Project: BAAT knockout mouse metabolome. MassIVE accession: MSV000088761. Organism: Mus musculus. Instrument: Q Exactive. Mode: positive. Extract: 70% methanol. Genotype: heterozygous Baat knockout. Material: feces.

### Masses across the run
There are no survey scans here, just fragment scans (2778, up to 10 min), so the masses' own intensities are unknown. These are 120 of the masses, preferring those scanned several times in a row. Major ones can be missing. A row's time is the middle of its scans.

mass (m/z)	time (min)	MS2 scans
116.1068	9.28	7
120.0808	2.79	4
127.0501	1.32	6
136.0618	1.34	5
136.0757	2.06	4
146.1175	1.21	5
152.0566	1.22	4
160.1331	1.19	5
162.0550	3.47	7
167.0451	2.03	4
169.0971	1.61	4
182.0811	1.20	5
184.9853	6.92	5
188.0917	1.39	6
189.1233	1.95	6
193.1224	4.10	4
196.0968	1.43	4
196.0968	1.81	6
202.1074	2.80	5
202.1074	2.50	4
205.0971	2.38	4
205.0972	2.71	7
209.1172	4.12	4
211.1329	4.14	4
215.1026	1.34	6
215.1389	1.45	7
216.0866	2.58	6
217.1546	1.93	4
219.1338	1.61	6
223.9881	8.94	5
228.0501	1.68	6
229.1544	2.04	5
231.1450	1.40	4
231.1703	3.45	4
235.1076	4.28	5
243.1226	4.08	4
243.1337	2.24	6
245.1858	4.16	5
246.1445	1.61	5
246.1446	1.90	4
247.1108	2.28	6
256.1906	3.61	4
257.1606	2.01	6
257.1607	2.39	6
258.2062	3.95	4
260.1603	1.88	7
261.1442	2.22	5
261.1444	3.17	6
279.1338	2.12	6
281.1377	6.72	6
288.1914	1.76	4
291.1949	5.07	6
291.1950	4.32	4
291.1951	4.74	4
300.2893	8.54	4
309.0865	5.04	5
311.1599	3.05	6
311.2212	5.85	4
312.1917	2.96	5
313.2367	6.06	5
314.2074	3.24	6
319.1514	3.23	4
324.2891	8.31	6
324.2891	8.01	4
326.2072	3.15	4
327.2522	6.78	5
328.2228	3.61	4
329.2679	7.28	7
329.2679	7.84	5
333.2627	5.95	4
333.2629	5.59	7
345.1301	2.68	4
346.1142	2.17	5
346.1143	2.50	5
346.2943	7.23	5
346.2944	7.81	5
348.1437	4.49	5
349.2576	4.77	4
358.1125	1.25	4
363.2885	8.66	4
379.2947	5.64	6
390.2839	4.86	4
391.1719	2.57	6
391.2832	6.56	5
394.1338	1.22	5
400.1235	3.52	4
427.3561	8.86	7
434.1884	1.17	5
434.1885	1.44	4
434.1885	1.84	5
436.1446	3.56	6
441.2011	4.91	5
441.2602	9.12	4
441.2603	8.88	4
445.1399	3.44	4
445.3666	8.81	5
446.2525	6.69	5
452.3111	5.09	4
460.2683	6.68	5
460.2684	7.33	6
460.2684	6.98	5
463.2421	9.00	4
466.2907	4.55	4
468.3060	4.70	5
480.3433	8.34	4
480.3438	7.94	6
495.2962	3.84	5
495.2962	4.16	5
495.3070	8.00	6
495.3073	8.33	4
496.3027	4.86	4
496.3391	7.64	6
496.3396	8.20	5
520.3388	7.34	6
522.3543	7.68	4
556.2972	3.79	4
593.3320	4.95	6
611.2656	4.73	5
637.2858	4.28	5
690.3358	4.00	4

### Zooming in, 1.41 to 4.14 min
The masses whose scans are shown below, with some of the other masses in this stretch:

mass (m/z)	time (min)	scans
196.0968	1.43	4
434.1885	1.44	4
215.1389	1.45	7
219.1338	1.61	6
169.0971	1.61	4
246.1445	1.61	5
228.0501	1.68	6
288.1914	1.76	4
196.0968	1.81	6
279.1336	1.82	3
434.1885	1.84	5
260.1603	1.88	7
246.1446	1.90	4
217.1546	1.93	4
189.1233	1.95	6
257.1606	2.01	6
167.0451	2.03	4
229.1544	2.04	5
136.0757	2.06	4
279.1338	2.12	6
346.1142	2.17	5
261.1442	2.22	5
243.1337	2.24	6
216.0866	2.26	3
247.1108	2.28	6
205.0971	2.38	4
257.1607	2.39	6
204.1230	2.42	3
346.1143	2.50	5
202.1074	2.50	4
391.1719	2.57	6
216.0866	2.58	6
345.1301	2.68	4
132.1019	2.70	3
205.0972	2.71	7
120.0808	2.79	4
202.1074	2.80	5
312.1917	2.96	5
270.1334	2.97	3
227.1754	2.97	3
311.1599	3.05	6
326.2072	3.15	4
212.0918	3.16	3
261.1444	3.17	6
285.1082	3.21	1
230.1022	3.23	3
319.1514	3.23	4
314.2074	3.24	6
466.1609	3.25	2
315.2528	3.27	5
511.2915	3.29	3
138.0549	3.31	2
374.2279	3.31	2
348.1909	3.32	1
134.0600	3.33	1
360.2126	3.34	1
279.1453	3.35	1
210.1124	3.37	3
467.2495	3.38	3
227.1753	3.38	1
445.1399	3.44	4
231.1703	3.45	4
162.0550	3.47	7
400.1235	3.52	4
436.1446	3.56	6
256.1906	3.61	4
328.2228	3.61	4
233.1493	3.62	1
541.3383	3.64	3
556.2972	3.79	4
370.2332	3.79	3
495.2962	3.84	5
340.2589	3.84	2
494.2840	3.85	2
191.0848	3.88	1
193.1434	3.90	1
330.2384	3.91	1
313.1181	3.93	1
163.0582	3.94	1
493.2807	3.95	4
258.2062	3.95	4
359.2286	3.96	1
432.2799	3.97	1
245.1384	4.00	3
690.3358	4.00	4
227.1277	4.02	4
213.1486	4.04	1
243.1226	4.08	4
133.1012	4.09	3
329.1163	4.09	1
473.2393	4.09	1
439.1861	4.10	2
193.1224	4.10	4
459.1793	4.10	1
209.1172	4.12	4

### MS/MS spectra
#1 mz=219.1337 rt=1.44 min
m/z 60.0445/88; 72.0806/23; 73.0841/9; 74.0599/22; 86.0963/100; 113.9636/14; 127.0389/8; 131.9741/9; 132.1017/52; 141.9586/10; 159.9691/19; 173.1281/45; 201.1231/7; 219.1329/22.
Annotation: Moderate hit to Serylleucine, CC(C)CC(NC(=O)C(N)CO)C(=O)O; C9H18N2O4 as [M+H]+. The formula is firmer than the structure. Alternative with the same formula: Ser-Ile (CCC(C)C(NC(=O)C(N)CO)C(=O)O).
Fragment ions:
  60.0445: C2H6NO+
  72.0806: C4H10N+
  74.0599: C3H8NO+
  86.0963: C5H12N+
  132.1017: C6H14NO2+
  173.1281: C8H17N2O2+
  201.1231: C9H17N2O3+
  219.1329: C9H19N2O4+ precursor

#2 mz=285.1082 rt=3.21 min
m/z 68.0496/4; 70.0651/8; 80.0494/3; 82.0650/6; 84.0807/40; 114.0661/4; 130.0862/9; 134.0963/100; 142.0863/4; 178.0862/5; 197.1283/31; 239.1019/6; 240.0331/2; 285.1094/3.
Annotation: Candidate ion formulas, none certain: C12H17N2O6+, score 0.78. The first would be C12H16N2O6 as [M+H]+. Assuming C12H17N2O6+: fragment formulas: 239.1019 C11H15N2O4+, 197.1283 C10H17N2O2+, 178.0862 C10H12NO2+, 142.0863 C7H12NO2+, 134.0963 C9H12N+, 130.0862 C6H12NO2+, 84.0807 C5H10N+, 82.0650 C5H8N+, 70.0651 C4H8N+, 68.0496 C4H6N+.

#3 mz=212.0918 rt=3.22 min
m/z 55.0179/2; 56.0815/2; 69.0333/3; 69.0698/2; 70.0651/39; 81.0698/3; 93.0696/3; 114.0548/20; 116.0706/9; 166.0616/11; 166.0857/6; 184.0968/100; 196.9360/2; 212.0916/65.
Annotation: [M+H-H2O]+ of C10H15NO5; best candidate, uncertain: 1-(4-carboxybutanoyl)pyrrolidine-2-carboxylic acid, O=C(O)CCCC(=O)N1CCCC1C(=O)O.
Fragment ions:
  70.0651: C4H8N+
  114.0548: C5H8NO2+
  116.0706: C5H10NO2+
  166.0616: C9H10O3+•
  166.0857: C9H12NO2+
  184.0968: C9H14NO3+
  212.0916: C10H14NO4+ precursor
Structure candidates for C10H15NO5 [M+H-H2O]+, most likely first:
  0.66 1-(4-carboxybutanoyl)pyrrolidine-2-carboxylic acid, O=C(O)CCCC(=O)N1CCCC1C(=O)O
  0.34 something else

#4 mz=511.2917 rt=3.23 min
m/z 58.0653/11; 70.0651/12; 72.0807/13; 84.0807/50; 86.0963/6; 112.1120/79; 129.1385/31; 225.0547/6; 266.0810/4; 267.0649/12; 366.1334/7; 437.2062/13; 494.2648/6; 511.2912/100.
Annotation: Tentative composition C28H39N4O5+. This ion alone may not settle the call.
Fragment ions:
  58.0653: C3H8N+
  70.0651: C4H8N+
  72.0807: C4H10N+
  84.0807: C5H10N+
  86.0963: C5H12N+
  112.1120: C7H14N+
  129.1385: C7H17N2+
  225.0547: C14H9O3+
  266.0810: C16H12NO3+
  267.0649: C16H11O4+
  366.1334: C21H20NO5+
  437.2062: C25H29N2O5+
  494.2648: C28H36N3O5+
  511.2912: C28H39N4O5+ precursor

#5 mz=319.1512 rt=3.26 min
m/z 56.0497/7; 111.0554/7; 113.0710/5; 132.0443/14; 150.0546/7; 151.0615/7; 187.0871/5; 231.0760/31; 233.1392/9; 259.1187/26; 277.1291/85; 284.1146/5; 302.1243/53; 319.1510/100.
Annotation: Tentative composition C14H19N6O3+. This scan alone may not settle the call.
Fragment ions:
  56.0497: C3H6N+
  111.0554: C5H7N2O+
  113.0710: C5H9N2O+
  132.0443: C8H6NO+
  150.0546: C8H8NO2+
  151.0615: C6H7N4O+
  187.0871: C11H11N2O+
  231.0760: C12H11N2O3+
  233.1392: C12H17N4O+
  259.1187: C13H15N4O2+
  277.1291: C13H17N4O3+
  284.1146: C14H14N5O2+
  302.1243: C14H16N5O3+
  319.1510: C14H19N6O3+ precursor

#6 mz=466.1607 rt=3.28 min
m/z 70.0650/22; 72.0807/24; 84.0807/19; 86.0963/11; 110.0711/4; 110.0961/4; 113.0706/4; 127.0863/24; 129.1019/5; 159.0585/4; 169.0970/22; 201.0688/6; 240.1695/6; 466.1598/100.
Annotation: Candidate ion formulas, none certain: C24H24N3O7+, score 0.60; C25H28N3O2S2+, score 0.09. The first would be C24H23N3O7 as [M+H]+. Assuming C24H24N3O7+: assigned product ions: 201.0688 C16H9+, 169.0970 C8H13N2O2+, 129.1019 C6H13N2O+, 127.0863 C6H11N2O+, 113.0706 C5H9N2O+, 110.0961 C7H12N+, 110.0711 C5H8N3+, 86.0963 C5H12N+, 84.0807 C5H10N+, 72.0807 C4H10N+, 70.0650 C4H8N+.

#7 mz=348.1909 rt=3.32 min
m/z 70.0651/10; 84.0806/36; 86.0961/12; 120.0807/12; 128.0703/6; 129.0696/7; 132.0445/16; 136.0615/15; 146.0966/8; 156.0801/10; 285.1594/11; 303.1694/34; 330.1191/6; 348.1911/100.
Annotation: Tentative composition C18H26N3O4+. This ion alone may not settle the call.
Fragment ions:
  70.0651: C4H8N+
  84.0806: C5H10N+
  86.0961: C5H12N+
  120.0807: C8H10N+
  128.0703: C6H10NO2+
  129.0696: C10H9+
  132.0445: C8H6NO+
  146.0966: C10H12N+
  156.0801: C11H10N+
  285.1594: C17H21N2O2+
  303.1694: C17H23N2O3+
  348.1911: C18H26N3O4+ precursor

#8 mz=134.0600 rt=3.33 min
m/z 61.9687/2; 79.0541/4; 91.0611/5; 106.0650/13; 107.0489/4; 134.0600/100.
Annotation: Likely formula C8H7NO ([M+H]+, ion C8H8NO+).
Fragment ions:
  79.0541: C6H7+
  106.0650: C7H8N+
  107.0489: C7H7O+
  134.0600: C8H8NO+ precursor
Structure candidates for C8H7NO [M+H]+, most likely first:
  0.22 2-Oxindole, O=C1Cc2ccccc2N1
  0.06 1H-isoindol-4-ol, Oc1cccc2c1C=NC2
  0.03 1-methyl-4-oxocyclohexa-2,5-diene-1-carbonitrile, CC1(C#N)C=CC(=O)C=C1
  0.69 something else

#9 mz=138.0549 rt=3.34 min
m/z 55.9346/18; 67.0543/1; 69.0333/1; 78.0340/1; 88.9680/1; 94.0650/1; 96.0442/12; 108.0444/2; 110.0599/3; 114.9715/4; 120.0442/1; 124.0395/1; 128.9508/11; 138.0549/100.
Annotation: Ion formula C7H8NO2+; adduct and structure open.

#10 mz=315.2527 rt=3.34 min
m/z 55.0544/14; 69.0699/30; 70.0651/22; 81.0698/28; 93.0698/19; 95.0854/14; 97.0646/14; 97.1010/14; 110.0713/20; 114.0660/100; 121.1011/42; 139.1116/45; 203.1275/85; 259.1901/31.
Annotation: Precursor loses C4H8 to 259.1901. Fragments with one fitting formula: 139.1116 C9H15O+, 114.0660 C4H8N3O+, 110.0713 C5H8N3+, 97.1010 C7H13+, 97.0646 C6H9O+, 95.0854 C7H11+, 93.0698 C7H9+, 81.0698 C6H9+, 70.0651 C4H8N+, 69.0699 C5H9+, 55.0544 C4H7+.

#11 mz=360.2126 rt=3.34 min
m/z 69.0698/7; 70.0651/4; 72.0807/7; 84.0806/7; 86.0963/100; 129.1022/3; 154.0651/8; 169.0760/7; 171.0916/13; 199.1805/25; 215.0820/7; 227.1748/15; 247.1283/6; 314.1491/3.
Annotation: Likely formula C16H29N3O6 ([M+H]+, ion C16H30N3O6+).
Fragment ions:
  69.0698: C5H9+
  72.0807: C4H10N+
  84.0806: C5H10N+
  86.0963: C5H12N+
  154.0651: C11H8N+
  169.0760: C11H9N2+
  171.0916: C11H11N2+
  199.1805: C11H23N2O+
  227.1748: C12H23N2O2+
  247.1283: C10H19N2O5+
Structure candidates for C16H29N3O6 [M+H]+, most likely first:
  0.11 Ile-Ile-Asp, CCC(C)C(N)C(=O)NC(C(=O)NC(CC(=O)O)C(=O)O)C(C)CC
  0.09 Ile-Leu-Asp, CCC(C)C(N)C(=O)NC(CC(C)C)C(=O)NC(CC(=O)O)C(=O)O
  0.08 Leu-Ile-Asp, CCC(C)C(NC(=O)C(N)CC(C)C)C(=O)NC(CC(=O)O)C(=O)O
  0.06 Leu-Leu-Asp, CC(C)CC(N)C(=O)NC(CC(C)C)C(=O)NC(CC(=O)O)C(=O)O
  0.66 something else

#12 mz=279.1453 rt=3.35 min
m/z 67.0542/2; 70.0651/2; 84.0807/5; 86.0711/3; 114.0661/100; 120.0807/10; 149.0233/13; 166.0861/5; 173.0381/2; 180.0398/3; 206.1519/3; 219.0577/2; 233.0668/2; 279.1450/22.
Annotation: Likely CN(CC(=O)NC(Cc1ccccc1)C(=O)O)C(=N)N or a close isomer (C13H18N4O3, [M+H]+).
Fragment ions:
  84.0807: C5H10N+
  114.0661: C4H8N3O+
  120.0807: C8H10N+
  149.0233: C8H5O3+
  166.0861: C9H12NO2+
  279.1450: C13H19N4O3+ precursor

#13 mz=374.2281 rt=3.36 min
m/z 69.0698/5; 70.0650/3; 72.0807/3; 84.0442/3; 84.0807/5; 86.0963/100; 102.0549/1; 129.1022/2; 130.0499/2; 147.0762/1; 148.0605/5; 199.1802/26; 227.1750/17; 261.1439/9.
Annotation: [M+H]+ of C17H31N3O6; a weak lead is Ile-Ile-Glu, CCC(C)C(N)C(=O)NC(C(=O)NC(CCC(=O)O)C(=O)O)C(C)CC or something close to it.
Fragment ions:
  69.0698: C5H9+
  84.0807: C5H10N+
  86.0963: C5H12N+
  148.0605: C5H10NO4+
  199.1802: C11H23N2O+
  227.1750: C12H23N2O2+
  261.1439: C11H21N2O5+
Structure candidates for C17H31N3O6 [M+H]+, most likely first:
  0.17 Ile-Ile-Glu, CCC(C)C(N)C(=O)NC(C(=O)NC(CCC(=O)O)C(=O)O)C(C)CC
  0.10 Leu-Leu-Glu, CC(C)CC(N)C(=O)NC(CC(C)C)C(=O)NC(CCC(=O)O)C(=O)O
  0.07 Ile-Leu-Glu, CCC(C)C(N)C(=O)NC(CC(C)C)C(=O)NC(CCC(=O)O)C(=O)O
  0.05 Leu-Ile-Glu, CCC(C)C(NC(=O)C(N)CC(C)C)C(=O)NC(CCC(=O)O)C(=O)O
  0.61 something else

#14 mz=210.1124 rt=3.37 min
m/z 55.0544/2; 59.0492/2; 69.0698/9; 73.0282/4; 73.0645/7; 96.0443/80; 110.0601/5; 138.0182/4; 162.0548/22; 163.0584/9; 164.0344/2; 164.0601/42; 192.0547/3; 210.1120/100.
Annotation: Tentative composition C11H16NO3+.
Fragment ions:
  69.0698: C5H9+
  73.0282: C3H5O2+
  73.0645: C4H9O+
  96.0443: C5H6NO+
  110.0601: C6H8NO+
  138.0182: C6H4NO3+
  162.0548: C9H8NO2+
  210.1120: C11H16NO3+ precursor
Structure candidates for C11H15NO3 [M+H]+, most likely first:
  0.14 2-(3-hydroxypyridin-1-ium-1-yl)-4-methylpentanoate, CC(C)CC(C(=O)[O-])[n+]1cccc(O)c1
  0.86 something else

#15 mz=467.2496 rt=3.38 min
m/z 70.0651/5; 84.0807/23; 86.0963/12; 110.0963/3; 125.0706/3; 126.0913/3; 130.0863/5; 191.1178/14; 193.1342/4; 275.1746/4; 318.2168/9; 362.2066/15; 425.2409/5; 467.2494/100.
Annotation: Tentative composition C22H35N4O7+. Likely class: Carboxylic acids and derivatives.
Fragment ions:
  70.0651: C4H8N+
  84.0807: C5H10N+
  86.0963: C5H12N+
  110.0963: C7H12N+
  125.0706: C6H9N2O+
  126.0913: C7H12NO+
  130.0863: C6H12NO2+
  191.1178: C11H15N2O+
  193.1342: C11H17N2O+
  275.1746: C16H23N2O2+
  318.2168: C18H28N3O2+
  362.2066: C19H28N3O4+
  467.2494: C22H35N4O7+ precursor
Structure candidates for C22H34N4O7 [M+H]+, most likely first:
  0.11 CC(=O)NC(CCCCN=c1ccn(CCCCC(NC(C)=O)C(=O)O)c(C)c1O)C(=O)O
  0.89 something else

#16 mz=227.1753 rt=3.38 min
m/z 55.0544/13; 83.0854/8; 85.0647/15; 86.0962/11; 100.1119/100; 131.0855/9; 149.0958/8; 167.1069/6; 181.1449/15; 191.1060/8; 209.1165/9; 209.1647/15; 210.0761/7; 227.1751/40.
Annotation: Tentative composition C12H23N2O2+.
Fragment ions:
  55.0544: C4H7+
  83.0854: C6H11+
  85.0647: C5H9O+
  86.0962: C5H12N+
  100.1119: C6H14N+
  131.0855: C10H11+
  149.0958: C10H13O+
  167.1069: C10H15O2+
  209.1647: C12H21N2O+
  227.1751: C12H23N2O2+ precursor

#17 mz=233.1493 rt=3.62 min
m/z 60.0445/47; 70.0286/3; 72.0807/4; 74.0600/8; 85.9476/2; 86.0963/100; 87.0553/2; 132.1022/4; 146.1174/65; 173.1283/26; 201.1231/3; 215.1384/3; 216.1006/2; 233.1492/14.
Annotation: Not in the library, but it fragments like Ser-Ile (CCC(C)C(NC(=O)C(N)CO)C(=O)O) offset by +14.0157 = +CH2. Ion C10H21N2O4+, neutral C10H20N2O4. Probably one more CH2 (methylated form or homolog); the site is not known. Treat the relationship as a lead only.
Fragment ions:
  60.0445: C2H6NO+
  72.0807: C4H10N+
  74.0600: C3H8NO+
  86.0963: C5H12N+
  87.0553: C3H7N2O+
  132.1022: C6H14NO2+
  146.1174: C7H16NO2+
  173.1283: C8H17N2O2+
  201.1231: C9H17N2O3+
  215.1384: C10H19N2O3+
  233.1492: C10H21N2O4+ precursor

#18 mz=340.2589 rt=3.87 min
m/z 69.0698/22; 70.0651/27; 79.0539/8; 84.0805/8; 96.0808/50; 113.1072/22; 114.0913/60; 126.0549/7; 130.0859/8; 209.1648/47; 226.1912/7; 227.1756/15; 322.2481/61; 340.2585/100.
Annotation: [M+H]+ of C18H33N3O3, probably O=C1CCCCCNC(=O)CCCCCNC(=O)CCCCCN1.
Fragment ions:
  69.0698: C5H9+
  70.0651: C4H8N+
  79.0539: C6H7+
  84.0805: C5H10N+
  96.0808: C6H10N+
  113.1072: C6H13N2+
  114.0913: C6H12NO+
  126.0549: C6H8NO2+
  130.0859: C6H12NO2+
  209.1648: C12H21N2O+
  226.1912: C12H24N3O+
  227.1756: C12H23N2O2+
  322.2481: C18H32N3O2+
  340.2585: C18H34N3O3+ precursor
Structure candidates for C18H33N3O3 [M+H]+, most likely first:
  0.73 O=C1CCCCCNC(=O)CCCCCNC(=O)CCCCCN1
  0.27 something else

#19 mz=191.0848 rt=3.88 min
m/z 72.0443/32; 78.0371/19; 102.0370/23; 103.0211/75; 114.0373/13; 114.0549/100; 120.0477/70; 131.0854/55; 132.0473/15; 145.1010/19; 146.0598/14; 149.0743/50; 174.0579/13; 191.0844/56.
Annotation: Likely formula C7H14N2O2S ([M+H]+, ion C7H15N2O2S+). Likely class: Carboxylic acids and derivatives.
Fragment ions:
  72.0443: C3H6NO+
  78.0371: C2H8NS+
  102.0370: C4H8NS+
  103.0211: C4H7OS+
  114.0373: C5H8NS+
  114.0549: C5H8NO2+
  120.0477: C4H10NOS+
  132.0473: C5H10NOS+
  149.0743: C5H13N2OS+
  174.0579: C7H12NO2S+
  191.0844: C7H15N2O2S+ precursor
Structure candidates for C7H14N2O2S [M+H]+, most likely first:
  0.38 S-[2-(3-aminopropanoylamino)ethyl] ethanethioate, CC(=O)SCCNC(=O)CCN
  0.04 CC(=O)NCCC(=O)SCCN (in silico)
  0.58 something else

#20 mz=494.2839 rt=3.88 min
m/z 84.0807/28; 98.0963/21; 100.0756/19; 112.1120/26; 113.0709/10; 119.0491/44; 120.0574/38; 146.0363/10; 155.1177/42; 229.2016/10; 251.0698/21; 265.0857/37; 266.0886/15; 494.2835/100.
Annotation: Tentative composition C28H37N4O4+. The selected precursor is its M+1 isotope peak.

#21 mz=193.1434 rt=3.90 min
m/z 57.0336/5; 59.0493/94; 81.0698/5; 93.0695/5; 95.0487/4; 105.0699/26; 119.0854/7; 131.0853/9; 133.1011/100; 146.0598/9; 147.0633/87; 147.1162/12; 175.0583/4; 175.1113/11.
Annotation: Tentative composition C9H21O4+. Much of the strong signal is not assigned to this ion.

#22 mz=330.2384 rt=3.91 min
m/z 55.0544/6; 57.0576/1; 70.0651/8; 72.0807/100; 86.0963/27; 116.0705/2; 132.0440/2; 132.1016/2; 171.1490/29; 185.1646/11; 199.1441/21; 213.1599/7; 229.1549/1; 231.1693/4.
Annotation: Likely formula C16H31N3O4 ([M+H]+, ion C16H32N3O4+).
Fragment ions:
  55.0544: C4H7+
  70.0651: C4H8N+
  72.0807: C4H10N+
  86.0963: C5H12N+
  171.1490: C9H19N2O+
  185.1646: C10H21N2O+
  199.1441: C10H19N2O2+
  213.1599: C11H21N2O2+
  231.1693: C11H23N2O3+
Structure candidates for C16H31N3O4 [M+H]+, most likely first:
  0.29 Val-Val-Leu, CC(C)CC(NC(=O)C(NC(=O)C(N)C(C)C)C(C)C)C(=O)O
  0.18 Val-Val-Ile, CCC(C)C(NC(=O)C(NC(=O)C(N)C(C)C)C(C)C)C(=O)O
  0.53 something else

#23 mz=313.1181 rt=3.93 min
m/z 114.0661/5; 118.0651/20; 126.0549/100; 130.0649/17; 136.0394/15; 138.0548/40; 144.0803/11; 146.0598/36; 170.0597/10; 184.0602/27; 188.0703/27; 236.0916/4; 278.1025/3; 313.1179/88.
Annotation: [M+H]+ of C17H16N2O4; best candidate, uncertain: Calipyridone C, Cc1cc(O)cc(=O)n1C(Cc1c[nH]c2ccccc12)C(=O)O.
Fragment ions:
  118.0651: C8H8N+
  126.0549: C6H8NO2+
  130.0649: C9H8N+
  136.0394: C7H6NO2+
  138.0548: C7H8NO2+
  144.0803: C10H10N+
  146.0598: C9H8NO+
  170.0597: C11H8NO+
  184.0602: C8H10NO4+
  188.0703: C11H10NO2+
  313.1179: C17H17N2O4+ precursor
Structure candidates for C17H16N2O4 [M+H]+, most likely first:
  0.53 Calipyridone C, Cc1cc(O)cc(=O)n1C(Cc1c[nH]c2ccccc12)C(=O)O
  0.47 something else

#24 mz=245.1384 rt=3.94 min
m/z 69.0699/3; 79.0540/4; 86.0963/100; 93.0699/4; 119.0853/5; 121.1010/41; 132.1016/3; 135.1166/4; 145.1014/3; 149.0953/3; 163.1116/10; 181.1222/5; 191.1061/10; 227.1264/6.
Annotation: Precursor loses 3 H2O to 191.1061. Fragments with one fitting formula: 121.1010 C9H13+, 86.0963 C5H12N+.

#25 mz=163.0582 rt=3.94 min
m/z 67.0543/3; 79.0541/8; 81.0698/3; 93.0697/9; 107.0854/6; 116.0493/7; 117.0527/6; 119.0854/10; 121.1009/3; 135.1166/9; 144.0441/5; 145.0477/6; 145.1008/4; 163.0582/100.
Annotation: Precursor loses H2O to 145.0477, CH2O2 to 117.0527. Fragments with one fitting formula: 79.0541 C6H7+.

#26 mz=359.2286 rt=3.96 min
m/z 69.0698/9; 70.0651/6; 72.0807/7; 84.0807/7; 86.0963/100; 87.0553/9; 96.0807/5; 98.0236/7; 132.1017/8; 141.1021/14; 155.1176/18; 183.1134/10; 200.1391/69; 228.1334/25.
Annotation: [M+H]+ of C16H30N4O5; a weak lead is Asn-Leu-Ile, CCC(C)C(NC(=O)C(CC(C)C)NC(=O)C(N)CC(N)=O)C(=O)O or something close to it.
Fragment ions:
  69.0698: C5H9+
  70.0651: C4H8N+
  72.0807: C4H10N+
  84.0807: C5H10N+
  86.0963: C5H12N+
  87.0553: C3H7N2O+
  96.0807: C6H10N+
  98.0236: C4H4NO2+
  132.1017: C6H14NO2+
  141.1021: C7H13N2O+
  155.1176: C8H15N2O+
  183.1134: C9H15N2O2+
  200.1391: C9H18N3O2+
  228.1334: C10H18N3O3+

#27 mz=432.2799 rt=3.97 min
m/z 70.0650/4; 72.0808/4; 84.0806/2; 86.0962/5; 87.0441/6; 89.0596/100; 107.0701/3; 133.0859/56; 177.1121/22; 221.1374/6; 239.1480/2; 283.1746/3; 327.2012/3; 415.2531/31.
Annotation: [M+NH4]+ of C18H38O10, probably Nonaethylene glycol, OCCOCCOCCOCCOCCOCCOCCOCCOCCO.
Fragment ions:
  87.0441: C4H7O2+
  89.0596: C4H9O2+ (*CCOCCO)
  133.0859: C6H13O3+ (*CCOCCOCCO)
  177.1121: C8H17O4+ (*CCOCCOCCOCCO)
  221.1374: C10H21O5+ (*CCOCCOCCOCCOCCO)
  415.2531: C18H39O10+
Structure candidates for C18H38O10 [M+NH4]+, most likely first:
  0.88 Nonaethylene glycol, OCCOCCOCCOCCOCCOCCOCCOCCOCCO
  0.12 something else

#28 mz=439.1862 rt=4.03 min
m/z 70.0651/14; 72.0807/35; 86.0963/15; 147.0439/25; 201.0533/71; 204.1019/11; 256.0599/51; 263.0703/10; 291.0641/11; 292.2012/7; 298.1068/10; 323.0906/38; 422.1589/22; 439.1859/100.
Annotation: Likely formula C24H26N2O6 ([M+H]+, ion C24H27N2O6+). This scan alone may not settle the call.
Fragment ions:
  70.0651: C4H8N+
  72.0807: C4H10N+
  86.0963: C5H12N+
  147.0439: C9H7O2+
  204.1019: C12H14NO2+
  256.0599: C14H10NO4+
  263.0703: C17H11O3+
  291.0641: C18H11O4+
  298.1068: C17H16NO4+
  323.0906: C19H15O5+
  422.1589: C24H24NO6+
  439.1859: C24H27N2O6+ precursor

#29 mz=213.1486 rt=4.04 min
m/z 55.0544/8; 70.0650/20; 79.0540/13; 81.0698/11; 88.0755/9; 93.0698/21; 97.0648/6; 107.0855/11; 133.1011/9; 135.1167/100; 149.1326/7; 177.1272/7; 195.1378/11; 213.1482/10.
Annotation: Precursor loses H2O to 195.1378. Fragments with one fitting formula: 149.1326 C11H17+, 135.1167 C10H15+, 107.0855 C8H11+, 97.0648 C6H9O+, 93.0698 C7H9+, 81.0698 C6H9+, 79.0540 C6H7+, 55.0544 C4H7+.

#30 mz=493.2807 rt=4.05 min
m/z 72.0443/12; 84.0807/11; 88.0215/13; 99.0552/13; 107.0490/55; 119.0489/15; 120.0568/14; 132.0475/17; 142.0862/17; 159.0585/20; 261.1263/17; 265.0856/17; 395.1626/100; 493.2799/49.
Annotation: Likely formula C28H36N4O4 ([M+H]+, ion C28H37N4O4+). This scan alone may not settle the call.
Fragment ions:
  72.0443: C3H6NO+
  84.0807: C5H10N+
  99.0552: C4H7N2O+
  107.0490: C7H7O+
  119.0489: C8H7O+
  120.0568: C8H8O+•
  142.0862: C7H12NO2+
  261.1263: C19H17O+
  265.0856: C17H13O3+
  493.2799: C28H37N4O4+ precursor
Structure candidates for C28H36N4O4 [M+H]+, most likely first:
  0.15 O=C1C2c3cc(ccc3OC2c2ccc(O)cc2)C2CC(O)=NCCCN1CCCCNCCCN2
  0.12 O=C1CC2NCCCNCCCCN(CCCN1)C(=O)C=Cc1ccc(O)c(c1)Oc1ccc2cc1
  0.04 O=C1CC2NCCCNCCCCN(CCCN1)C(=O)C1c3c(cccc32)OC1c1ccc(O)cc1
  0.69 something else

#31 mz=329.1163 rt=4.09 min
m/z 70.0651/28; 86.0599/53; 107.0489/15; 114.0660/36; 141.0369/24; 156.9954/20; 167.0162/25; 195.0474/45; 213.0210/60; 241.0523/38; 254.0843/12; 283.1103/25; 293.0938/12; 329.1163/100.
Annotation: Tentative composition C14H21N2O5S+.
Fragment ions:
  70.0651: C4H8N+
  86.0599: C4H8NO+
  107.0489: C7H7O+
  141.0369: C7H9OS+
  156.9954: C6H5O3S+
  167.0162: C8H7O2S+
  195.0474: C10H11O2S+
  213.0210: C9H9O4S+
  241.0523: C11H13O4S+
  254.0843: C12H16NO3S+
  283.1103: C13H19N2O3S+
  329.1163: C14H21N2O5S+ precursor

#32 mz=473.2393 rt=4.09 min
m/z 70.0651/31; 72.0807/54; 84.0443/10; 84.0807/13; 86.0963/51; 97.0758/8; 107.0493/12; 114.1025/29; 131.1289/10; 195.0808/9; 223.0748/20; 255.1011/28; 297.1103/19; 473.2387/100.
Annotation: Likely formula C24H32N4O6 ([M+H]+, ion C24H33N4O6+). This scan alone may not settle the call.
Fragment ions:
  70.0651: C4H8N+
  72.0807: C4H10N+
  84.0443: C4H6NO+
  84.0807: C5H10N+
  86.0963: C5H12N+
  97.0758: C5H9N2+
  107.0493: C7H7O+
  114.1025: C5H12N3+
  131.1289: C5H15N4+
  195.0808: C14H11O+
  223.0748: C15H11O2+
  255.1011: C16H15O3+
  297.1103: C16H15N3O3+•
  473.2387: C24H33N4O6+ precursor

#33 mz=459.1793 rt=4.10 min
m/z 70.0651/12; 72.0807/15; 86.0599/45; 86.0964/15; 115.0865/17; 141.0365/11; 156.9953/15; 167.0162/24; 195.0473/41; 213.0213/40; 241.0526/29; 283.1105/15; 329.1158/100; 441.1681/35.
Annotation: Candidate ion formulas, none certain: C20H31N2O8S+, score 0.52. The first would be C20H30N2O8S as [M+H]+. Assuming C20H31N2O8S+: assigned ions: 441.1681 C20H29N2O7S+, 329.1158 C14H21N2O5S+, 283.1105 C13H19N2O3S+, 241.0526 C11H13O4S+, 213.0213 C9H9O4S+, 195.0473 C10H11O2S+, 167.0162 C8H7O2S+, 156.9953 C6H5O3S+, 141.0365 C7H9OS+, 115.0865 C5H11N2O+, 86.0964 C5H12N+, 86.0599 C4H8NO+, 72.0807 C4H10N+, 70.0651 C4H8N+. Precursor loses H2O to 441.1681.

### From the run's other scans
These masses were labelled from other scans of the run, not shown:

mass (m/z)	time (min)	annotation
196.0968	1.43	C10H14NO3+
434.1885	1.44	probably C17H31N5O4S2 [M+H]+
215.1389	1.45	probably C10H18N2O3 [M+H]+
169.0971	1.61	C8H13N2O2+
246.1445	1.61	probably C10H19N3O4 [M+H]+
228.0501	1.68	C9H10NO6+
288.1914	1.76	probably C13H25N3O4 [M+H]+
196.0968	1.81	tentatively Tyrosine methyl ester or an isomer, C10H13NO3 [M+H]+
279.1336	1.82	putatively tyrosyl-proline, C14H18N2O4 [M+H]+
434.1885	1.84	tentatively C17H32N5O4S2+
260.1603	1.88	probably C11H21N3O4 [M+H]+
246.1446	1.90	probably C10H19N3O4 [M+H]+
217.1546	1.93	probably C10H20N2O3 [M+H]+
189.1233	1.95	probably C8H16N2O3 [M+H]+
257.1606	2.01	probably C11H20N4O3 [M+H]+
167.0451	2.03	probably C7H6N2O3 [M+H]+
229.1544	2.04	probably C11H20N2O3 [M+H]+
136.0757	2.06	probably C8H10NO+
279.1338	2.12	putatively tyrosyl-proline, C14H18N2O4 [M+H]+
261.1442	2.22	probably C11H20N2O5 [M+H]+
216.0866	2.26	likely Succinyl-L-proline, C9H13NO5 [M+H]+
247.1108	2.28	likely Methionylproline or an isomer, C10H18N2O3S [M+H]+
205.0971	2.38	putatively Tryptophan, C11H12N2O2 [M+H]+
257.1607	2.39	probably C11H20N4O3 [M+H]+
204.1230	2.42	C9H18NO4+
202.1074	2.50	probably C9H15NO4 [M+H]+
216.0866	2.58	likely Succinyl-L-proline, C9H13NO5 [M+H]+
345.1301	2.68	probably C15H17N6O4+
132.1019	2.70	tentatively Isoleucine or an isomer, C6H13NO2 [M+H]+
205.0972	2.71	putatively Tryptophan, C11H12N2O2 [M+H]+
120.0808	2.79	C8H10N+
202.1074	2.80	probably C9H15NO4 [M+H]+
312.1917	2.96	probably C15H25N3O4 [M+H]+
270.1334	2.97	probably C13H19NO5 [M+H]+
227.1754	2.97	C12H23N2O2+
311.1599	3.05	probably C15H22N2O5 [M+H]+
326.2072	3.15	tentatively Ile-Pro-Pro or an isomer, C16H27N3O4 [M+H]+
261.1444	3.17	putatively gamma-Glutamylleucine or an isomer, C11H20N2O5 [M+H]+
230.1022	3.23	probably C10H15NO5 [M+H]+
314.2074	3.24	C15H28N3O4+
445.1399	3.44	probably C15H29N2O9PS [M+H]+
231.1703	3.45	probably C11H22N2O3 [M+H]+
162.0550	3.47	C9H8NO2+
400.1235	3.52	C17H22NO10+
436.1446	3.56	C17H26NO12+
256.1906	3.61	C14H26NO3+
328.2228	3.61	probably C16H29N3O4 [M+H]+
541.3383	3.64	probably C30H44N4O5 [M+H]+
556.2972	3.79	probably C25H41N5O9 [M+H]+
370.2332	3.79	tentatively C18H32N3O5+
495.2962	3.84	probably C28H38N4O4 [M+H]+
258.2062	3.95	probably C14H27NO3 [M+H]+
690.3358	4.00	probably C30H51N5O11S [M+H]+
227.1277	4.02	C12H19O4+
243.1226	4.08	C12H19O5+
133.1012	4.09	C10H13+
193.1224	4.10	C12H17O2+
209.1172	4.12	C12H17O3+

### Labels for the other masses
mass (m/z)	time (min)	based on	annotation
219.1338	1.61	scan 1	tentatively Serylleucine or an isomer, C9H18N2O4 [M+H]+
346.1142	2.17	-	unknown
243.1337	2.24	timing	probably [M+H-H2O]+ of the molecule that gives 261.1442 (C11H20N2O5)
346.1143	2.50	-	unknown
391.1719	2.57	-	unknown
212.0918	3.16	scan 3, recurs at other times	tentatively 1-(4-carboxybutanoyl)pyrrolidine-2-carboxylic acid, C10H15NO5 [M+H-H2O]+ (perhaps background, or a peak's tail)
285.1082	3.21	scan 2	unknown
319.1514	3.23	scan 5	tentatively C14H19N6O3+
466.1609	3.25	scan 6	unknown
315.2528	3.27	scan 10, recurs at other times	unknown (perhaps background, or a peak's tail)
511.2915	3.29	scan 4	tentatively C28H39N4O5+
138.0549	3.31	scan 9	probably C7H8NO2+
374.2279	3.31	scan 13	tentatively Ile-Ile-Glu or an isomer, C17H31N3O6 [M+H]+
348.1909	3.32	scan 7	tentatively C18H26N3O4+
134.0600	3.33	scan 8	probably C8H7NO [M+H]+
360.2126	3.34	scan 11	probably C16H29N3O6 [M+H]+
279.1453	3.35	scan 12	likely CN(CC(=O)NC(Cc1ccccc1)C(=O)O)C(=N)N or an isomer, C13H18N4O3 [M+H]+
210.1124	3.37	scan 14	tentatively C11H16NO3+
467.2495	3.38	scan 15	tentatively C22H35N4O7+
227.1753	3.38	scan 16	tentatively C12H23N2O2+
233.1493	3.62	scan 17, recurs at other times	C10H21N2O4+ (perhaps background, or a peak's tail)
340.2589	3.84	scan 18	likely O=C1CCCCCNC(=O)CCCCCNC(=O)CCCCCN1, C18H33N3O3 [M+H]+, usually a lab contaminant
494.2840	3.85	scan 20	perhaps an isotope peak of C28H37N4O4+
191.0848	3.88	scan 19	probably C7H14N2O2S [M+H]+
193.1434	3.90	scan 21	tentatively C9H21O4+ (the spectrum may be mixed)
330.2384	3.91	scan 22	probably C16H31N3O4 [M+H]+
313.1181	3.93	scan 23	tentatively Calipyridone C, C17H16N2O4 [M+H]+
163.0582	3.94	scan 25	unknown
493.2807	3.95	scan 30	probably C28H36N4O4 [M+H]+
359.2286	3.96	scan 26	tentatively Asn-Leu-Ile or an isomer, C16H30N4O5 [M+H]+
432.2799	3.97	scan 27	likely Nonaethylene glycol, C18H38O10 [M+NH4]+, usually a lab contaminant
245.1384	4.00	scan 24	unknown
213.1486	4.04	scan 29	unknown
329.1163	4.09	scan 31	tentatively C14H21N2O5S+
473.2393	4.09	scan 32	probably C24H32N4O6 [M+H]+
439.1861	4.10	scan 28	probably C24H26N2O6 [M+H]+
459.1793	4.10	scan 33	unknown

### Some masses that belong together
- At 2.22 min, 2 masses probably come from one molecule, C11H20N2O5: 261.1442 [M+H]+ and 243.1337 [M+H-H2O]+.